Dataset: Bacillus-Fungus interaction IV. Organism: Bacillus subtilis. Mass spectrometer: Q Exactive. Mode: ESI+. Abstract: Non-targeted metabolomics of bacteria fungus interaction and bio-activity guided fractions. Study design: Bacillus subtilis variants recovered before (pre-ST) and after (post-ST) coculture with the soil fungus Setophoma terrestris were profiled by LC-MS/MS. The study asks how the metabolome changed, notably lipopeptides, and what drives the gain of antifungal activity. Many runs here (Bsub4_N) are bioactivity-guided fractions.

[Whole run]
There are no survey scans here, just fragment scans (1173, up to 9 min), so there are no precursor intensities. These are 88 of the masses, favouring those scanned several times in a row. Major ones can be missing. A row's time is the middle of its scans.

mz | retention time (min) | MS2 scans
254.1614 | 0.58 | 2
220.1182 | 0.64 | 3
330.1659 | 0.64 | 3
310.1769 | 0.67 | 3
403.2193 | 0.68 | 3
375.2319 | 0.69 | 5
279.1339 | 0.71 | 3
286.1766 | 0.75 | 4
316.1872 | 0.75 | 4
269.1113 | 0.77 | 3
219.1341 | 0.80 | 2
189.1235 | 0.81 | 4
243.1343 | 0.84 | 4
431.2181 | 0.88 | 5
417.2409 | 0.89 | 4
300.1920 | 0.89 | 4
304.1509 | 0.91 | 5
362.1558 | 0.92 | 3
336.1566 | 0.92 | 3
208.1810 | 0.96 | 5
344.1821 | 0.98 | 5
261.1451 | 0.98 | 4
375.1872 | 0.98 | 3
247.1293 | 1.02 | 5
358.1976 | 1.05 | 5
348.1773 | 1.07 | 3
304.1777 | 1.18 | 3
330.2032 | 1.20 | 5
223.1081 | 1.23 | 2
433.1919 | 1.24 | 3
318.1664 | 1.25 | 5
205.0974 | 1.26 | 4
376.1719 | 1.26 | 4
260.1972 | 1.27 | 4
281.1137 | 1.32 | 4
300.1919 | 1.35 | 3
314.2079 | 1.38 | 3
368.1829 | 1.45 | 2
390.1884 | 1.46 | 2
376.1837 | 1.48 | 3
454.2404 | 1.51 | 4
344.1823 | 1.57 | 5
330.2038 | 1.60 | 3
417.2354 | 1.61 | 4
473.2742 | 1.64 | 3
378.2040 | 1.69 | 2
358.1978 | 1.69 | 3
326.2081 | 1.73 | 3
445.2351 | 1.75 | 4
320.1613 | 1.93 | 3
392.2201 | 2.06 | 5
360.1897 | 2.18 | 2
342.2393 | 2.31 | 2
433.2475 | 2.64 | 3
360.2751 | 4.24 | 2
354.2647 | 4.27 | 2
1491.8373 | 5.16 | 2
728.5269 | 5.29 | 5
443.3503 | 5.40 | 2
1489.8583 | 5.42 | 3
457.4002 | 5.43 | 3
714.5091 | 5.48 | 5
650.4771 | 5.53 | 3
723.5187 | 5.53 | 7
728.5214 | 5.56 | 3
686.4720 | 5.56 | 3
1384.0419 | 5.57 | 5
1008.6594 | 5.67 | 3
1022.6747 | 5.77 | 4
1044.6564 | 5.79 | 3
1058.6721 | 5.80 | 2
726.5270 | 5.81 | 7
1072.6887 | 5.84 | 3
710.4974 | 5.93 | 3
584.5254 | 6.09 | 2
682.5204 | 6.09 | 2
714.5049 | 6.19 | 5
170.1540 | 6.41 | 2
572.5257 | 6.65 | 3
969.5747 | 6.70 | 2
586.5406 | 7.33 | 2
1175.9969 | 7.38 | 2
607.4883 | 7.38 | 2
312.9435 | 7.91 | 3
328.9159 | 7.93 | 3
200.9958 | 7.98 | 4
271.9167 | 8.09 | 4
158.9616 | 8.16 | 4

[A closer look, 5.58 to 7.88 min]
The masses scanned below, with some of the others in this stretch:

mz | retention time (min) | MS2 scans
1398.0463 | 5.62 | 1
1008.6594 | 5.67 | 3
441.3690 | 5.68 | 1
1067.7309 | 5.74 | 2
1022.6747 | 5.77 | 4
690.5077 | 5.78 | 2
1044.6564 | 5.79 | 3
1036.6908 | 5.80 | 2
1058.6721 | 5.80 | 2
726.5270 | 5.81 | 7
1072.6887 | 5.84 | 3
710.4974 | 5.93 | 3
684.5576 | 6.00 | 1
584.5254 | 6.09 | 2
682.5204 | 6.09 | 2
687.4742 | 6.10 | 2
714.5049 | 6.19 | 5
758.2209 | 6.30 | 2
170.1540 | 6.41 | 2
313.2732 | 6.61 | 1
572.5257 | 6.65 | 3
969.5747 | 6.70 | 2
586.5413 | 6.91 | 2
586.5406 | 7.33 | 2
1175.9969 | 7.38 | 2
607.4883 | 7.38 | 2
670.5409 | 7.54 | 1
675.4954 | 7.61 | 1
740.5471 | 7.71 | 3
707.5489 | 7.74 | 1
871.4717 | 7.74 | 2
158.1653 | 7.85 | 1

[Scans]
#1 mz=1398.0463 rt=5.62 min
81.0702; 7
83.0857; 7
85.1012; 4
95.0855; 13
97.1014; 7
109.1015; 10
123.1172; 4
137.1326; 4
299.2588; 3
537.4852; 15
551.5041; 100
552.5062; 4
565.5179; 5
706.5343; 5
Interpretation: Tentative composition C72H149O24+. Another ion of the same compound would help confirm this. Much of the strong signal is not assigned to this ion.

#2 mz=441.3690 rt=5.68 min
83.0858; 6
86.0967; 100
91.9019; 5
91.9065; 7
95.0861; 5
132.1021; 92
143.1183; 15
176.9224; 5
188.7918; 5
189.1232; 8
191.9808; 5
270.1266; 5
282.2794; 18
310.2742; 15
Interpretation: Ion C25H49N2O4+, likely [M+H]+ of C25H48N2O4; structure open. Class: Carboxylic acids and derivatives.
Fragment ions:
  m/z 83.0858 C6H11+
  m/z 86.0967 C5H12N+
  m/z 95.0861 C7H11+
  m/z 132.1021 C6H14NO2+
  m/z 143.1183 C7H15N2O+
  m/z 189.1232 C8H17N2O3+
  m/z 282.2794 C18H36NO+
  m/z 310.2742 C19H36NO2+

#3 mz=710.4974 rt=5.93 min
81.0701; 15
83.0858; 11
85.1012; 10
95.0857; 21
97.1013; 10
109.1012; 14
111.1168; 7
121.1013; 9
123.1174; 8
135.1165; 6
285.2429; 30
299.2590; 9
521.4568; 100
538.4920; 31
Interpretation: PG 30:1, C36H69O10P, [M+NH4]+; phosphatidylglycerol (or its isomer BMP) by its class-specific fragments.
Fragment ions:
  m/z 81.0701 C6H9+
  m/z 83.0858 C6H11+
  m/z 85.1012 C6H13+
  m/z 95.0857 C7H11+
  m/z 97.1013 C7H13+
  m/z 109.1012 C8H13+
  m/z 111.1168 C8H15+
  m/z 121.1013 C9H13+
  m/z 123.1174 C9H15+
  m/z 135.1165 C10H15+
  m/z 285.2429 C17H33O3+
  m/z 299.2590 C18H35O3+
  m/z 521.4568 C33H61O4+

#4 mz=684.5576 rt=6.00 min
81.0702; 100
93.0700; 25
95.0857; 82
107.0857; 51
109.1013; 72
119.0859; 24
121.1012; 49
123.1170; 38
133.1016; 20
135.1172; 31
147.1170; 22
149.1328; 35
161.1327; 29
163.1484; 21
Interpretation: Ion C43H74NO5+, likely [M+NH4]+ of C43H70O5; structure open. Class: Prenol lipids.
Fragment ions:
  m/z 81.0702 C6H9+
  m/z 93.0700 C7H9+
  m/z 95.0857 C7H11+
  m/z 107.0857 C8H11+
  m/z 109.1013 C8H13+
  m/z 119.0859 C9H11+
  m/z 121.1012 C9H13+
  m/z 123.1170 C9H15+
  m/z 133.1016 C10H13+
  m/z 135.1172 C10H15+
  m/z 147.1170 C11H15+
  m/z 149.1328 C11H17+
  m/z 161.1327 C12H17+
  m/z 163.1484 C12H19+

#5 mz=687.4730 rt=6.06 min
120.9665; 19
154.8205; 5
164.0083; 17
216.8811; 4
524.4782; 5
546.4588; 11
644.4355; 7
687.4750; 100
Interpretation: The ion is C46H64NaO3+. Another ion of the same compound would help confirm this.

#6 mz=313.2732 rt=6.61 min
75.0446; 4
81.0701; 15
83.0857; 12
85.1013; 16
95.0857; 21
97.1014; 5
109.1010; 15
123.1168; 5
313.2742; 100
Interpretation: The ion is C19H37O3+. Class: Glycerolipids.
Fragment ions:
  m/z 75.0446 C3H7O2+
  m/z 81.0701 C6H9+
  m/z 83.0857 C6H11+
  m/z 85.1013 C6H13+
  m/z 95.0857 C7H11+
  m/z 97.1014 C7H13+
  m/z 109.1010 C8H13+
  m/z 123.1168 C9H15+
  m/z 313.2742 C19H37O3+ (precursor)

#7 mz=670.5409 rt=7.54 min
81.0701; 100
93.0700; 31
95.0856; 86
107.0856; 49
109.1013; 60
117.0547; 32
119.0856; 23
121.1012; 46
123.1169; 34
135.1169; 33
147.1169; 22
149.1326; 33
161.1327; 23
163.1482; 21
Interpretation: [M+NH4]+ of C42H68O5, probably CC(=O)OCC(COCC=C(C)CCC=C(C)CCC=C(C)CCC=C(C)CCC=C(C)CCC=C(C)CCC=C(C)C)OC(C)=O. Class: Prenol lipids.
Fragment ions:
  m/z 81.0701 C6H9+
  m/z 93.0700 C7H9+
  m/z 95.0856 C7H11+
  m/z 107.0856 C8H11+
  m/z 109.1013 C8H13+
  m/z 117.0547 C5H9O3+
  m/z 119.0856 C9H11+
  m/z 121.1012 C9H13+
  m/z 123.1169 C9H15+ (*C=C(C)CCC=C(C)C)
  m/z 135.1169 C10H15+
  m/z 147.1169 C11H15+
  m/z 149.1326 C11H17+
  m/z 161.1327 C12H17+
  m/z 163.1482 C12H19+
Chance of each structure for C42H68O5 [M+NH4]+:
  CC(=O)OCC(COCC=C(C)CCC=C(C)CCC=C(C)CCC=C(C)CCC=C(C)CCC=C(C)CCC=C(C)C)OC(C)=O 0.76
  none of these 0.24

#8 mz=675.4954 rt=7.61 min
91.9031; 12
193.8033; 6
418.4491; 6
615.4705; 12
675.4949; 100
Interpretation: Comes out with scan 7, and the two masses fit one molecule, C42H68O5, as [M+NH4]+ there and [M+Na]+ here. Without that clue: Tentative composition C37H72O8P+. Another ion of the same compound would help confirm this.

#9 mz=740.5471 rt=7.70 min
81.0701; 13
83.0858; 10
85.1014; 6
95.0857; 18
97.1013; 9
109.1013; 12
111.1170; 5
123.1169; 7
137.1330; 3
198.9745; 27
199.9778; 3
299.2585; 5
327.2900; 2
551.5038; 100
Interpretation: Tentative composition C38H79NO10P+. Class: Glycerophospholipids. A better scan would help confirm this.
Fragment ions:
  m/z 81.0701 C6H9+
  m/z 83.0858 C6H11+
  m/z 85.1014 C6H13+
  m/z 95.0857 C7H11+
  m/z 97.1013 C7H13+
  m/z 109.1013 C8H13+
  m/z 111.1170 C8H15+
  m/z 123.1169 C9H15+
  m/z 299.2585 C18H35O3+
  m/z 551.5038 C35H67O4+

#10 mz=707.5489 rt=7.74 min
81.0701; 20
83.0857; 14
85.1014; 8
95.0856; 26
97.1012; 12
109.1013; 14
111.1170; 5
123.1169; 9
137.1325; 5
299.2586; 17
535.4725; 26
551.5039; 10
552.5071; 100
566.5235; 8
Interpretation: Small ions: 137.1325 C10H17+, 123.1169 C9H15+, 109.1013 C8H13+, 97.1012 C7H13+, 95.0856 C7H11+, 85.1014 C6H13+, 83.0857 C6H11+, 81.0701 C6H9+.

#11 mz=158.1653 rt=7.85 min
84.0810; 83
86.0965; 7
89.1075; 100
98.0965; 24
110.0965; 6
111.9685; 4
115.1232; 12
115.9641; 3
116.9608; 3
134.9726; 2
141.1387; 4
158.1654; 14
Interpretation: Ion C8H20N3+, likely [M+H]+ of C8H19N3; structure open.
Fragment ions:
  m/z 84.0810 C5H10N+ (C3H10N2 lost)
  m/z 86.0965 C5H12N+ (C3H8N2 lost)
  m/z 89.1075 C4H13N2+ (C4H7N lost)
  m/z 98.0965 C6H12N+ (C2H8N2 lost)
  m/z 115.1232 C6H15N2+ (C2H5N lost)
  m/z 158.1654 C8H20N3+ (precursor)

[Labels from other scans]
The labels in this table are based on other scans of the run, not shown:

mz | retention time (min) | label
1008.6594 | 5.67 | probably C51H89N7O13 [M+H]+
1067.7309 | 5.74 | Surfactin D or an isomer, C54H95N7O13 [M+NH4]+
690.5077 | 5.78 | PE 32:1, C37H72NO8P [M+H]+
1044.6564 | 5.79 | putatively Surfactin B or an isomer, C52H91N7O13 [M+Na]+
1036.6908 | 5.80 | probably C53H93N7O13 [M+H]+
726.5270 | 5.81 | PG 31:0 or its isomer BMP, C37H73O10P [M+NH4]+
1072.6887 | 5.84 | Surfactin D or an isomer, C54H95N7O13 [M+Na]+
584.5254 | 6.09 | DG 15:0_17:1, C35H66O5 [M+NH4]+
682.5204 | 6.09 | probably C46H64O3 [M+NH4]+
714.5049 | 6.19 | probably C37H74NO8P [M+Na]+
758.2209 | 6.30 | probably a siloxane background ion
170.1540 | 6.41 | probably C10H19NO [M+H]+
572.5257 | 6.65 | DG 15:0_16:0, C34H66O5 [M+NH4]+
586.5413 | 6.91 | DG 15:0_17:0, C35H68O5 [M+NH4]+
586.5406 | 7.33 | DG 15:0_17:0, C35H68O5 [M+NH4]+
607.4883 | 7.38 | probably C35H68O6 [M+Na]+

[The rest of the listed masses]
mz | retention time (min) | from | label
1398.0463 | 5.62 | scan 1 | tentatively C72H149O24+ (the spectrum may be mixed)
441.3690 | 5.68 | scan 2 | probably C25H48N2O4 [M+H]+
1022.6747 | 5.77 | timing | probably [M+H]+ of the molecule that gives 1044.6564 (putatively Surfactin B or an isomer)
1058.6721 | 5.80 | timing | probably [M+Na]+ of the molecule that gives 1036.6908 (C53H93N7O13)
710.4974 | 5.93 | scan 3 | PG 30:1 or its isomer BMP, C36H69O10P [M+NH4]+
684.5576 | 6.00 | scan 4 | probably C43H70O5 [M+NH4]+
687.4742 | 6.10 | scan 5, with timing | probably [M+Na]+ of the molecule that gives 682.5204 (C46H64O3)
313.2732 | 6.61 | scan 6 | C19H37O3+
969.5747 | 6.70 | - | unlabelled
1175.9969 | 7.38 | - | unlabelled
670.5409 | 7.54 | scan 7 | likely CC(=O)OCC(COCC=C(C)CCC=C(C)CCC=C(C)CCC=C(C)CCC=C(C)CCC=C(C)CCC=C(C)C)OC(C)=O, C42H68O5 [M+NH4]+
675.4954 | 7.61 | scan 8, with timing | tentatively C37H72O8P+, though it may just be [M+Na]+ of the molecule that gives 670.5409 (C42H68O5)
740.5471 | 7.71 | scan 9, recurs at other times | tentatively C38H79NO10P+ (perhaps background, or a peak's tail)
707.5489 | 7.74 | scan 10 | unlabelled
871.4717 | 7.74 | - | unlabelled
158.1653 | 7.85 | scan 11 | probably C8H19N3 [M+H]+

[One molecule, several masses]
- At 5.79 min, 2 masses probably come from one molecule, putatively Surfactin B or an isomer (C52H91N7O13): 1044.6564 [M+Na]+ and 1022.6747 [M+H]+.
- At 5.80 min, 2 masses probably come from one molecule, C53H93N7O13: 1036.6908 [M+H]+ and 1058.6721 [M+Na]+.
- At 6.09 min, 2 masses probably come from one molecule, C46H64O3: 682.5204 [M+NH4]+ and 687.4742 [M+Na]+.